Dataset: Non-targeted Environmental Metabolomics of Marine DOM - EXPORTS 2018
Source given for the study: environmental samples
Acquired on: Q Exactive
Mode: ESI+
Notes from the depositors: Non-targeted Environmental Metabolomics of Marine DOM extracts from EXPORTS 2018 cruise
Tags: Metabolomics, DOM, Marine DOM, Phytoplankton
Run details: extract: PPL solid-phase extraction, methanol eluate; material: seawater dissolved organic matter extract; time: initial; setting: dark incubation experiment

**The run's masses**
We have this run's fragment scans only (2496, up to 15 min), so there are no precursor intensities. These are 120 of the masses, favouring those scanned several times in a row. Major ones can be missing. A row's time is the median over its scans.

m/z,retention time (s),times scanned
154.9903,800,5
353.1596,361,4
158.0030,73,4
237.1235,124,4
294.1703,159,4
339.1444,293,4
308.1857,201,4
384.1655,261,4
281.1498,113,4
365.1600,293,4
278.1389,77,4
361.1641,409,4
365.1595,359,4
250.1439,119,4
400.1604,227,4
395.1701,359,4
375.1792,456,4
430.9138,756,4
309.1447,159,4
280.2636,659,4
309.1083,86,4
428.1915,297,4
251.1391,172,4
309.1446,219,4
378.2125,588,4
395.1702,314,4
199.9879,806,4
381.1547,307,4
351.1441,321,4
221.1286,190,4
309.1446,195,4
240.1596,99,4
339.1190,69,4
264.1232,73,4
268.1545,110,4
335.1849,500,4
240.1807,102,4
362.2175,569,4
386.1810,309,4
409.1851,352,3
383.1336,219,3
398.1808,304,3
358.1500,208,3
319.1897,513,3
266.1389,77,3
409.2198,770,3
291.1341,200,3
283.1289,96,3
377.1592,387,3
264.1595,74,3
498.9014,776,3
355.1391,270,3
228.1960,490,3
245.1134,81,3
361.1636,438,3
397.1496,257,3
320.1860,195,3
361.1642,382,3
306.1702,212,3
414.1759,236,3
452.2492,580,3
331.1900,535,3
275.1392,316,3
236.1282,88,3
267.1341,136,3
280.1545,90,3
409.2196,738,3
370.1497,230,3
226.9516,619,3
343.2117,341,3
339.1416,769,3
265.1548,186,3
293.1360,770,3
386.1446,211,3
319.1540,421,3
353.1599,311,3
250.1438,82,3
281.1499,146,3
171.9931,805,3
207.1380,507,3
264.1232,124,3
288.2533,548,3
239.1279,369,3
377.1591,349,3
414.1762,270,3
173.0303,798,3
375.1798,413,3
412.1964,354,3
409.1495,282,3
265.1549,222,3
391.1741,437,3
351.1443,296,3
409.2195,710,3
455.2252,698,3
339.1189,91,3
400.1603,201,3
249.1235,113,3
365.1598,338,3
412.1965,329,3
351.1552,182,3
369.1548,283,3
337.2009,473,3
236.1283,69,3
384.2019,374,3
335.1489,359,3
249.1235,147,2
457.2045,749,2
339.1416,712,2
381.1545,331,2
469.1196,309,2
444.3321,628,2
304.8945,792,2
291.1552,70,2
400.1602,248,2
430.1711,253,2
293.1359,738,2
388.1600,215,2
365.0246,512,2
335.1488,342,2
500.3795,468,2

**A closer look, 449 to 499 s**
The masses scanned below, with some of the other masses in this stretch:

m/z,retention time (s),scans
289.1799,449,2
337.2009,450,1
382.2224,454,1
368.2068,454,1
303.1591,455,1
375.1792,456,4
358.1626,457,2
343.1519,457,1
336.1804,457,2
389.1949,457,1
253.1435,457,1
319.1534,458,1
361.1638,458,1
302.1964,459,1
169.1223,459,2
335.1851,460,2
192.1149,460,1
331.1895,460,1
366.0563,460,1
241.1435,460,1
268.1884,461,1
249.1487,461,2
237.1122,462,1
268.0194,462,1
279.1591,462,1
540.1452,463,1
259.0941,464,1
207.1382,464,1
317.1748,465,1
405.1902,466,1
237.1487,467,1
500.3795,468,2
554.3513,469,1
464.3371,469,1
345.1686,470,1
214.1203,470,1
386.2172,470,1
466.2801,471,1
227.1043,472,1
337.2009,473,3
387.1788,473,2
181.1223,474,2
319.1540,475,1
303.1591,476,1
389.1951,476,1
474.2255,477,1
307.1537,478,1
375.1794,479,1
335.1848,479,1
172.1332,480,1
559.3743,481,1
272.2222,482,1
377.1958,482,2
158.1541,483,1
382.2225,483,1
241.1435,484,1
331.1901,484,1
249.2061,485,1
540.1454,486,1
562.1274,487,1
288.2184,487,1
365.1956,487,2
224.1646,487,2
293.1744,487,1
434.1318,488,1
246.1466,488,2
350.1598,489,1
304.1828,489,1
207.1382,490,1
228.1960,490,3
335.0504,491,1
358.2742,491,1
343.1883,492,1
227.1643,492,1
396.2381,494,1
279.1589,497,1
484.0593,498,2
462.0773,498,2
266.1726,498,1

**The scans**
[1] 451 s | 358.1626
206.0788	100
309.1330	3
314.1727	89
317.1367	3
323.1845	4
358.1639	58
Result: Ion C18H25NNaO5+, likely [M+Na]+ of C18H25NO5; structure open.
Peak assignments: m/z 206.0788 C9H13NNaO3+; m/z 314.1727 C17H25NNaO3+ loss of CO2; m/z 358.1639 precursor

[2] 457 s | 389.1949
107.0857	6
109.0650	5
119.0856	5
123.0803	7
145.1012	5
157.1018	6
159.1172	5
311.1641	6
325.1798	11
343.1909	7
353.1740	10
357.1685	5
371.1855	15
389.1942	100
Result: Composition C22H29O6+; not identified further. A better scan would help confirm this.
Peak assignments: m/z 107.0857 C8H11+; m/z 109.0650 C7H9O+; m/z 119.0856 C9H11+; m/z 145.1012 C11H13+; m/z 157.1018 C12H13+; m/z 159.1172 C12H15+; m/z 311.1641 C20H23O3+ loss of C2H6O3; m/z 325.1798 C21H25O3+ loss of CH2O2 + H2O; m/z 343.1909 C21H27O4+ loss of CH2O2; m/z 353.1740 C22H25O4+ loss of 2 H2O; m/z 371.1855 C22H27O5+ loss of H2O; m/z 389.1942 precursor

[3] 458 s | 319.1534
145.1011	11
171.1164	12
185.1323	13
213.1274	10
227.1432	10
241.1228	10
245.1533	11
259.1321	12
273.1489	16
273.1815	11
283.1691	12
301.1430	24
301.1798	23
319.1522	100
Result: Losses from the precursor: H2O to 301.1430, CH2O2 to 273.1489, C2H4O2 to 259.1321, C2H2O3 to 245.1533. Small ions: 171.1164 C13H15+, 145.1011 C11H13+.

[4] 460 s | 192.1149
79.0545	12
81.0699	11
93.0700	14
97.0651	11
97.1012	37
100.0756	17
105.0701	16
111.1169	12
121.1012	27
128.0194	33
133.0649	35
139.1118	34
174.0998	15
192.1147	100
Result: Ion C9H19ClNO+, likely [M+H]+ of C9H18ClNO; structure open.
Peak assignments: m/z 79.0545 C6H7+; m/z 81.0699 C6H9+; m/z 93.0700 C7H9+; m/z 97.0651 C6H9O+; m/z 97.1012 C7H13+ loss of C2H6ClNO; m/z 100.0756 C5H10NO+ loss of C4H9Cl; m/z 111.1169 C8H15+ loss of CH4ClNO; m/z 192.1147 precursor
Chance of each structure for C9H18ClNO [M+H]+: 9-chlorononanamide, NC(=O)CCCCCCCCCl, p=44%; something else, p=56%

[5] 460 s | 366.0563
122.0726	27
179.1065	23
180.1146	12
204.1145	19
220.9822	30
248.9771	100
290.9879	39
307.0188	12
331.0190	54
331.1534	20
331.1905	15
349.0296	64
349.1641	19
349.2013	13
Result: Tentative formulas, best first: C17H17ClNO4S+, score 0.50. If C17H17ClNO4S+: fragment formulas: 349.0296 C17H14ClO4S+, 331.0190 C17H12ClO3S+, 307.0188 C15H12ClO3S+, 290.9879 C14H8ClO3S+, 248.9771 C12H6ClO2S+, 220.9822 C11H6ClOS+, 179.1065 C11H15O2+. Losses from the precursor: NH3 to 349.0296, H2O + NH3 to 331.0190.

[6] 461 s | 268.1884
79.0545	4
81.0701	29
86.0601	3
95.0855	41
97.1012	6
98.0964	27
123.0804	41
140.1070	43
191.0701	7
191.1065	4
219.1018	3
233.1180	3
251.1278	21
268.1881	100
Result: Small ions: 98.0964 C6H12N+, 97.1012 C7H13+, 86.0601 C4H8NO+.

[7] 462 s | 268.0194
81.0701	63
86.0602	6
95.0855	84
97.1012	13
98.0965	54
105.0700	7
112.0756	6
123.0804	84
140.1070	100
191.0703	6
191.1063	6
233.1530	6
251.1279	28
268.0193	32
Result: Not annotated.

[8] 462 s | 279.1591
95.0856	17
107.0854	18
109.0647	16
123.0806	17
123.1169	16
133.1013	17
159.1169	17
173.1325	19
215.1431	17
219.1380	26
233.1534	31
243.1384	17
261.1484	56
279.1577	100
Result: Ion C16H23O4+, likely [M+H]+ of C16H22O4; structure open.
Peak assignments: m/z 95.0856 C7H11+; m/z 107.0854 C8H11+; m/z 109.0647 C7H9O+; m/z 123.1169 C9H15+; m/z 133.1013 C10H13+; m/z 159.1169 C12H15+; m/z 173.1325 C13H17+; m/z 215.1431 C15H19O+ loss of CH2O2 + H2O; m/z 219.1380 C14H19O2+ loss of C2H4O2; m/z 233.1534 C15H21O2+ loss of CH2O2; m/z 243.1384 C16H19O2+ loss of 2 H2O; m/z 261.1484 C16H21O3+ loss of H2O; m/z 279.1577 precursor

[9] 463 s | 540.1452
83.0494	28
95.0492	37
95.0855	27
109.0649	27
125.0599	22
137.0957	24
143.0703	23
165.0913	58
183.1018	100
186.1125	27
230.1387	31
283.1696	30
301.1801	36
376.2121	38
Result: Tentative formulas, best first: C24H31NO9PS+, score 0.60. If right, neutral C24H30NO9PS, [M+H]+. If C24H31NO9PS+: fragment formulas: 376.2121 C21H30NO5+, 301.1801 C19H25O3+, 283.1696 C19H23O2+, 230.1387 C11H20NO4+, 186.1125 C9H16NO3+, 183.1018 C10H15O3+, 165.0913 C10H13O2+, 143.0703 C7H11O3+, 137.0957 C9H13O+, 125.0599 C7H9O2+, 109.0649 C7H9O+, 95.0855 C7H11+, 95.0492 C6H7O+, 83.0494 C5H7O+.

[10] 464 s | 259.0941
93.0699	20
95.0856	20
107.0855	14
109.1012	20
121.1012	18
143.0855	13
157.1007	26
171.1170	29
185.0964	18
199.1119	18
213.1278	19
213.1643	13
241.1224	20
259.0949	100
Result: Composition C13H16NaO4+; not identified further. Another ion of the same compound would help confirm this.
Peak assignments: m/z 93.0699 C7H9+; m/z 95.0856 C7H11+; m/z 107.0855 C8H11+; m/z 109.1012 C8H13+; m/z 121.1012 C9H13+; m/z 143.0855 C11H11+; m/z 157.1007 C12H13+; m/z 185.0964 C13H13O+; m/z 259.0949 precursor

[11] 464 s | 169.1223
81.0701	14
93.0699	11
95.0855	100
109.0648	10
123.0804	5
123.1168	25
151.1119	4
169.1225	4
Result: Composition C10H17O2+; not identified further.
Peak assignments: m/z 81.0701 C6H9+ loss of C4H8O2; m/z 93.0699 C7H9+ loss of C3H8O2; m/z 95.0855 C7H11+ loss of C3H6O2; m/z 109.0648 C7H9O+ loss of C3H8O; m/z 123.1168 C9H15+ loss of CH2O2; m/z 169.1225 precursor

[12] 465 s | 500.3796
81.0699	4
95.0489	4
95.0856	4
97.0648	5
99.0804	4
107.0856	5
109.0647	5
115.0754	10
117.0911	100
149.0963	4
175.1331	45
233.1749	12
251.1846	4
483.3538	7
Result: [M+NH4]+ of C24H50O9, probably PPG (8), CC(O)COC(C)COC(C)COC(C)COC(C)COC(C)COC(C)COC(C)CO.
Peak assignments: m/z 97.0648 C6H9O+; m/z 99.0804 C6H11O+; m/z 107.0856 C8H11+; m/z 109.0647 C7H9O+; m/z 115.0754 C6H11O2+; m/z 117.0911 C6H13O2+; m/z 175.1331 C9H19O3+; m/z 233.1749 C12H25O4+; m/z 483.3538 C24H51O9+ loss of NH3
Chance of each structure for C24H50O9 [M+NH4]+: PPG (8), CC(O)COC(C)COC(C)COC(C)COC(C)COC(C)COC(C)COC(C)CO, p=74%; OCCCOCCCOCCCOCCCOCCCOCCCOCCCOCCCO, p=5%; CC(O)COC(C)COC(C)COC(C)COCC(C)OCC(C)OCC(C)OCC(C)O, p=4%; something else, p=17%

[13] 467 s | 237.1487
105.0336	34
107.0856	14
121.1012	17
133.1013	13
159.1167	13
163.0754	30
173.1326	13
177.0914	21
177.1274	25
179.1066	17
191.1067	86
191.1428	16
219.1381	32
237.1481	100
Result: Ion C14H21O3+, likely [M+H]+ of C14H20O3; structure open. A better scan would help confirm this.
Peak assignments: m/z 105.0336 C7H5O+; m/z 107.0856 C8H11+; m/z 121.1012 C9H13+; m/z 133.1013 C10H13+; m/z 159.1167 C12H15+ loss of C2H6O3; m/z 163.0754 C10H11O2+ loss of C4H10O; m/z 173.1326 C13H17+ loss of CH2O2 + H2O; m/z 177.0914 C11H13O2+ loss of C3H8O; m/z 177.1274 C12H17O+ loss of C2H4O2; m/z 179.1066 C11H15O2+ loss of C3H6O; m/z 191.1067 C12H15O2+ loss of C2H6O; m/z 191.1428 C13H19O+ loss of CH2O2; m/z 219.1381 C14H19O2+ loss of H2O; m/z 237.1481 precursor

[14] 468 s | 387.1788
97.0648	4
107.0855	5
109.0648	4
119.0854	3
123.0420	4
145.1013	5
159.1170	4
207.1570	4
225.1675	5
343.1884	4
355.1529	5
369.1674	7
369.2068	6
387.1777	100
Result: Ion formula probably C20H28NaO6+.
Peak assignments: m/z 97.0648 C6H9O+; m/z 107.0855 C8H11+; m/z 109.0648 C7H9O+; m/z 119.0854 C9H11+; m/z 123.0420 C5H8NaO2+; m/z 145.1013 C11H13+; m/z 159.1170 C12H15+; m/z 343.1884 C19H28NaO4+ loss of CO2; m/z 369.1674 C20H26NaO5+ loss of H2O; m/z 387.1777 precursor

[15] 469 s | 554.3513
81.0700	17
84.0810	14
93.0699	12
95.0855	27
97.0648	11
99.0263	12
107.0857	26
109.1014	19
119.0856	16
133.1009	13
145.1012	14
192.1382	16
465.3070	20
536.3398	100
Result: Ion formula probably C30H52NO6S+.
Peak assignments: m/z 81.0700 C6H9+; m/z 84.0810 C5H10N+; m/z 93.0699 C7H9+; m/z 95.0855 C7H11+; m/z 97.0648 C6H9O+; m/z 99.0263 C5H7S+; m/z 107.0857 C8H11+; m/z 109.1014 C8H13+; m/z 119.0856 C9H11+; m/z 133.1009 C10H13+; m/z 145.1012 C11H13+; m/z 192.1382 C12H18NO+; m/z 465.3070 C30H43NOS+•; m/z 536.3398 C30H50NO5S+ loss of H2O

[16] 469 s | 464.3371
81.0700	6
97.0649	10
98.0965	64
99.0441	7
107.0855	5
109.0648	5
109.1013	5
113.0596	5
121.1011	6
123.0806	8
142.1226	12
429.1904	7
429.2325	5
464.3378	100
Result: Ion C27H46NO5+, likely [M+H]+ of C27H45NO5; structure open.
Peak assignments: m/z 81.0700 C6H9+; m/z 97.0649 C6H9O+; m/z 98.0965 C6H12N+; m/z 99.0441 C5H7O2+; m/z 107.0855 C8H11+; m/z 109.0648 C7H9O+; m/z 109.1013 C8H13+; m/z 113.0596 C6H9O2+; m/z 121.1011 C9H13+; m/z 142.1226 C8H16NO+; m/z 464.3378 precursor

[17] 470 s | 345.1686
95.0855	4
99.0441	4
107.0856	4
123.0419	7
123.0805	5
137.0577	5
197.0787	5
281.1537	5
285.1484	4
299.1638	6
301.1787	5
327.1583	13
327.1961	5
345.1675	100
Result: Losses from the precursor: H2O to 327.1583, CO2 to 301.1787, CH2O2 to 299.1638, CH2O2 + H2O to 281.1537. Small ions: 107.0856 C8H11+, 99.0441 C5H7O2+, 95.0855 C7H11+.

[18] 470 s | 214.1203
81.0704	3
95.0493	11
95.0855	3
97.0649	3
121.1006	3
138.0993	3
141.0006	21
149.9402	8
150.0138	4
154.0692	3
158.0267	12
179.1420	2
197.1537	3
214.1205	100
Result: Composition C12H17NNaO+; not identified further. Another ion of the same compound would help confirm this.

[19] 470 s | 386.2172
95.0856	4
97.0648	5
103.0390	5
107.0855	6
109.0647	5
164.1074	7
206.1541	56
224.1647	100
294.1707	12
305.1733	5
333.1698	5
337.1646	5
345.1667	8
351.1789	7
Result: Ion C19H32NO7+, likely [M+H]+ of C19H31NO7; structure open.
Peak assignments: m/z 95.0856 C7H11+; m/z 97.0648 C6H9O+; m/z 103.0390 C4H7O3+; m/z 107.0855 C8H11+; m/z 109.0647 C7H9O+; m/z 164.1074 C10H14NO+; m/z 206.1541 C13H20NO+; m/z 224.1647 C13H22NO2+; m/z 294.1707 C16H24NO4+ loss of C3H8O3; m/z 333.1698 C19H25O5+ loss of 2 H2O + NH3; m/z 337.1646 C18H25O6+

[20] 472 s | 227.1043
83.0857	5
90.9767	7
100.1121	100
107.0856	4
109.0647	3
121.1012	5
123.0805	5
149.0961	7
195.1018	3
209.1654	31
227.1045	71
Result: Composition C13H16NaO2+; not identified further. Another ion of the same compound would help confirm this. Some main peaks are unassigned, so the spectrum may be mixed.

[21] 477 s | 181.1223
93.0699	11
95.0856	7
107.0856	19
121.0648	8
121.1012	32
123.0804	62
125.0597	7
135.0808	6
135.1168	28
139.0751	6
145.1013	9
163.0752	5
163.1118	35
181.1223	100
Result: Composition C11H17O2+; not identified further.
Peak assignments: m/z 93.0699 C7H9+ loss of C4H8O2; m/z 95.0856 C7H11+ loss of C4H6O2; m/z 107.0856 C8H11+ loss of C3H6O2; m/z 121.0648 C8H9O+ loss of C3H8O; m/z 121.1012 C9H13+ loss of C2H4O2; m/z 125.0597 C7H9O2+ loss of C4H8; m/z 135.0808 C9H11O+ loss of C2H6O; m/z 135.1168 C10H15+ loss of CH2O2; m/z 139.0751 C8H11O2+ loss of C3H6; m/z 145.1013 C11H13+ loss of 2 H2O; m/z 163.1118 C11H15O+ loss of H2O; m/z 181.1223 precursor

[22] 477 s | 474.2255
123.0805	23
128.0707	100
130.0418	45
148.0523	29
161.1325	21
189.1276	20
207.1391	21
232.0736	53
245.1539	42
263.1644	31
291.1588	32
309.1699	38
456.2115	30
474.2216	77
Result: Tentative formulas, best first: C27H33NNaO5+, score 0.10. Small ions: 161.1325 C12H17+, 128.0707 C6H10NO2+.

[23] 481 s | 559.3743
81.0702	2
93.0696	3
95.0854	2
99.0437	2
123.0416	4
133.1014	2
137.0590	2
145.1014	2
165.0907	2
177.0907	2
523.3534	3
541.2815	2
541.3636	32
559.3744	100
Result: Ion formula probably C32H51N2O6+.
Peak assignments: m/z 81.0702 C6H9+; m/z 93.0696 C7H9+; m/z 95.0854 C7H11+; m/z 99.0437 C5H7O2+; m/z 133.1014 C10H13+; m/z 137.0590 C8H9O2+; m/z 145.1014 C11H13+; m/z 165.0907 C10H13O2+; m/z 177.0907 C11H13O2+; m/z 523.3534 C32H47N2O4+ loss of 2 H2O; m/z 541.3636 C32H49N2O5+ loss of H2O; m/z 559.3744 precursor

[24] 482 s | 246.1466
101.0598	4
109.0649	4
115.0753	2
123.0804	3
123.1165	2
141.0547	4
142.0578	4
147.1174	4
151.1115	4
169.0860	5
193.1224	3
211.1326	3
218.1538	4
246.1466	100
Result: Ion formula probably C13H21NNaO2+.
Peak assignments: m/z 101.0598 C5H9O2+; m/z 109.0649 C7H9O+; m/z 115.0753 C6H11O2+; m/z 123.1165 C9H15+; m/z 147.1174 C11H15+ loss of C2H6NNaO2; m/z 151.1115 C10H15O+ loss of C3H6NNaO; m/z 193.1224 C12H17O2+ loss of CH4NNa; m/z 246.1466 precursor

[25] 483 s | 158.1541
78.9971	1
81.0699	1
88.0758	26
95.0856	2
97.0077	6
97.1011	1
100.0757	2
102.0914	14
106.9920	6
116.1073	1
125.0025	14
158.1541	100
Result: Ion C9H20NO+, likely [M+H]+ of C9H19NO; structure open.
Peak assignments: m/z 88.0758 C4H10NO+ loss of C5H10; m/z 95.0856 C7H11+; m/z 100.0757 C5H10NO+ loss of C4H10; m/z 102.0914 C5H12NO+ loss of C4H8; m/z 116.1073 C6H14NO+ loss of C3H6; m/z 158.1541 precursor

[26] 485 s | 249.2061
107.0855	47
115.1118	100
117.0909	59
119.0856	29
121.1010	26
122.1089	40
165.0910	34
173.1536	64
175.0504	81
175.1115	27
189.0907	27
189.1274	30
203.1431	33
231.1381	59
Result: Ion C13H29O4+, likely [M+H]+ of C13H28O4; structure open.

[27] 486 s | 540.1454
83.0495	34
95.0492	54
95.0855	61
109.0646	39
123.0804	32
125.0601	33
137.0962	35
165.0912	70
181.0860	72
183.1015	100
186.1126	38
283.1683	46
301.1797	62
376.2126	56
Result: Tentative formulas, best first: C24H31NO9PS+, score 0.45. Small ions: 165.0912 C10H13O2+, 137.0962 C9H13O+, 125.0601 C7H9O2+, 109.0646 C7H9O+, 95.0855 C7H11+, 95.0492 C6H7O+, 83.0495 C5H7O+.

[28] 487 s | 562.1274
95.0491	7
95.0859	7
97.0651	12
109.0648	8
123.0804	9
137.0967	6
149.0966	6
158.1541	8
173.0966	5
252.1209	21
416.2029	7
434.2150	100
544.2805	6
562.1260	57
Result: Small ions: 158.1541 C9H20NO+, 149.0966 C10H13O+, 109.0648 C7H9O+, 97.0651 C6H9O+, 95.0859 C7H11+, 95.0491 C6H7O+.

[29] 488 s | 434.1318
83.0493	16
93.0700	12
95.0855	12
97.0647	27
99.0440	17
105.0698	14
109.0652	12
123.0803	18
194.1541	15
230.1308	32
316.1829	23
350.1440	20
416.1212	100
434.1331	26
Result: Tentative formulas, best first: C16H25N3O9P+, score 0.34; C23H26NNaO2PS+, score 0.29. Losses from the precursor: H2O to 416.1212. Small ions: 109.0652 C7H9O+, 105.0698 C8H9+, 99.0440 C5H7O2+, 97.0647 C6H9O+, 95.0855 C7H11+, 93.0700 C7H9+, 83.0493 C5H7O+.

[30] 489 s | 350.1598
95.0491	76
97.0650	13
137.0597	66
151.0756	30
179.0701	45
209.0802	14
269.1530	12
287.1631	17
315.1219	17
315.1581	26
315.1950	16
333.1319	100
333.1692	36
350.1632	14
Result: Ion C18H24NO6+, likely [M+NH4]+ of C18H20O6; structure open.
Peak assignments: m/z 95.0491 C6H7O+; m/z 97.0650 C6H9O+; m/z 137.0597 C8H9O2+; m/z 151.0756 C9H11O2+; m/z 179.0701 C10H11O3+; m/z 209.0802 C11H13O4+; m/z 315.1219 C18H19O5+ loss of H2O + NH3; m/z 350.1632 precursor

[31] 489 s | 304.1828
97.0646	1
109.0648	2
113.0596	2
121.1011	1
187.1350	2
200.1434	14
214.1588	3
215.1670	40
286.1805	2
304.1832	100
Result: Tentative formulas, best first: C19H27ClN+, score 0.16.

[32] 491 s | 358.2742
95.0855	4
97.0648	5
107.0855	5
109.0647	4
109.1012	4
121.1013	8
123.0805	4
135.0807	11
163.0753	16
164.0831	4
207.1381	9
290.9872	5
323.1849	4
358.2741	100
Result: Tentative formulas, best first: C23H36NO2+, score 0.73. If right, neutral C23H35NO2, [M+H]+. If C23H36NO2+: fragments: 207.1381 C13H19O2+, 163.0753 C10H11O2+, 135.0807 C9H11O+, 121.1013 C9H13+, 109.1012 C8H13+, 109.0647 C7H9O+, 107.0855 C8H11+, 97.0648 C6H9O+, 95.0855 C7H11+.

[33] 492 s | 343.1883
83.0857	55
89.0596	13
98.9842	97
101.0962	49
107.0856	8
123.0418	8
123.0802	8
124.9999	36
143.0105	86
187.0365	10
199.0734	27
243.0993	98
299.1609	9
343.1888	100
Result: [M+H]+ of C14H31O7P; best candidate, uncertain: bis(2-butoxyethyl) 2-hydroxyethyl phosphate, CCCCOCCOP(=O)(OCCO)OCCOCCCC. Likely class: Organic phosphoric acids and derivatives.
Peak assignments: m/z 83.0857 C6H11+; m/z 89.0596 C4H9O2+; m/z 98.9842 H4O4P+; m/z 101.0962 C6H13O+; m/z 107.0856 C8H11+; m/z 124.9999 C2H6O4P+; m/z 143.0105 C2H8O5P+; m/z 187.0365 C4H12O6P+; m/z 199.0734 C6H16O5P+; m/z 243.0993 C8H20O6P+; m/z 343.1888 precursor
Chance of each structure for C14H31O7P [M+H]+: bis(2-butoxyethyl) 2-hydroxyethyl phosphate, CCCCOCCOP(=O)(OCCO)OCCOCCCC, p=60%; CCCCOCCOCCOP(=O)(O)OCCOCCCC (in silico), p=5%; something else, p=35%

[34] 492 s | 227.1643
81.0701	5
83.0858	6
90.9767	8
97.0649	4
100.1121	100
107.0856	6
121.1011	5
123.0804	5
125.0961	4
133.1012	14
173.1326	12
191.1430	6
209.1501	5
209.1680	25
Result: Ion C13H23O3+, likely [M+H]+ of C13H22O3; structure open. Some main peaks are unassigned, so the spectrum may be mixed.

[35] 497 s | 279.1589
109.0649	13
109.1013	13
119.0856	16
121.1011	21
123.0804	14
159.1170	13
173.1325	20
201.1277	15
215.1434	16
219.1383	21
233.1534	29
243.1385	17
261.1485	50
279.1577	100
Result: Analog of parthenolide (C=C1C(=O)OC2C1CCC(C)=CCCC1(C)OC21); mass difference +30.0106, +CH2O. Likely C16H22O4, observed as [M+H]+. The link is tentative.
Peak assignments: m/z 109.0649 C7H9O+; m/z 109.1013 C8H13+; m/z 119.0856 C9H11+; m/z 121.1011 C9H13+; m/z 159.1170 C12H15+; m/z 201.1277 C14H17O+ loss of C2H6O3; m/z 215.1434 C15H19O+ loss of CH2O2 + H2O; m/z 219.1383 C14H19O2+ loss of C2H4O2; m/z 233.1534 C15H21O2+ loss of CH2O2; m/z 243.1385 C16H19O2+ loss of 2 H2O; m/z 261.1485 C16H21O3+ loss of H2O; m/z 279.1577 precursor

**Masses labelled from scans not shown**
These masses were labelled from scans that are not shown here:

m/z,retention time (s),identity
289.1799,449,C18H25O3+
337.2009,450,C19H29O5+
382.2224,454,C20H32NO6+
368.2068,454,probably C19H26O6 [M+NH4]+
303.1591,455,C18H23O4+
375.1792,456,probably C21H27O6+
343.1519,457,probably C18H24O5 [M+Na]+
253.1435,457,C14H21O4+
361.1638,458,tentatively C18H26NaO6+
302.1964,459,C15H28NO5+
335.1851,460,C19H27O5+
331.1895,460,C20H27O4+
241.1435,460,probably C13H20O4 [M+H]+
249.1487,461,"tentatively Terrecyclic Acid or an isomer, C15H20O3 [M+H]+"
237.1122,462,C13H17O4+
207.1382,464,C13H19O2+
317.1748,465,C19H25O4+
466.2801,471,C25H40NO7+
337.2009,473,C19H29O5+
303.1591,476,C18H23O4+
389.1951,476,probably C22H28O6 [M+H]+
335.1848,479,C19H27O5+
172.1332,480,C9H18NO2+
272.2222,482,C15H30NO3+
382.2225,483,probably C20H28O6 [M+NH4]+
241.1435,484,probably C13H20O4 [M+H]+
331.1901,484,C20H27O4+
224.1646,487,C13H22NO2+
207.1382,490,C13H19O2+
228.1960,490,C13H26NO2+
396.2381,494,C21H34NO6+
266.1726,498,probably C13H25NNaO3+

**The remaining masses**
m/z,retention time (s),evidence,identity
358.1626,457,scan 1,probably C18H25NO5 [M+Na]+
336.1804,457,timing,probably [M+H]+ of the molecule that gives 358.1626 (C18H25NO5)
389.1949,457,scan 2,probably C22H29O6+
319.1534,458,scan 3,unassigned
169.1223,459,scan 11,C10H17O2+
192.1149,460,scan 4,probably C9H18ClNO [M+H]+
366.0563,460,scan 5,unassigned
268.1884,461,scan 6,unassigned
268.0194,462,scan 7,unassigned
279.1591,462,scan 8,probably C16H22O4 [M+H]+
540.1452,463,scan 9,unassigned
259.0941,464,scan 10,probably C13H16NaO4+
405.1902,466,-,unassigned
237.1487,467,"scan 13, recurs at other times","probably C14H20O3 [M+H]+ (perhaps background, or a peak's tail)"
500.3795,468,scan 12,"likely PPG (8), C24H50O9 [M+NH4]+, usually a lab contaminant"
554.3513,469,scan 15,tentatively C30H52NO6S+
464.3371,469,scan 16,probably C27H45NO5 [M+H]+
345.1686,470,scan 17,unassigned
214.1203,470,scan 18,probably C12H17NNaO+
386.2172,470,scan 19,probably C19H31NO7 [M+H]+
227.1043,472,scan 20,probably C13H16NaO2+ (the spectrum may be mixed)
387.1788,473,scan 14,tentatively C20H28NaO6+
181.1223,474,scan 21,C11H17O2+
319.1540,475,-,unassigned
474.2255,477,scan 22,unassigned
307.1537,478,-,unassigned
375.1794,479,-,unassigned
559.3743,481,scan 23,tentatively C32H51N2O6+
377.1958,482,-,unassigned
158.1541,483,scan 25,probably C9H19NO [M+H]+
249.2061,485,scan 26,probably C13H28O4 [M+H]+
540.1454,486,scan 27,unassigned
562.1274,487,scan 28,unassigned
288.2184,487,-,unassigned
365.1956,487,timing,probably [M+H]+ of the molecule that gives 382.2225 (C20H28O6)
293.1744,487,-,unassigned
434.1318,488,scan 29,unassigned
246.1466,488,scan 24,tentatively C13H21NNaO2+
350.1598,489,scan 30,probably C18H20O6 [M+NH4]+
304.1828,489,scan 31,unassigned
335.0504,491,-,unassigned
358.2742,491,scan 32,unassigned
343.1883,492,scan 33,"tentatively bis(2-butoxyethyl) 2-hydroxyethyl phosphate, C14H31O7P [M+H]+, usually a lab contaminant"
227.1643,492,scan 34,probably C13H22O3 [M+H]+ (the spectrum may be mixed)
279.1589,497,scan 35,probably C16H22O4 [M+H]+
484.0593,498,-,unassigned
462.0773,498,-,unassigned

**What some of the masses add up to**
- At 457 s, 2 masses probably come from one molecule, C18H25NO5: 358.1626 [M+Na]+ and 336.1804 [M+H]+.
- At 483 s, 2 masses probably come from one molecule, C20H28O6: 382.2225 [M+NH4]+ and 365.1956 [M+H]+.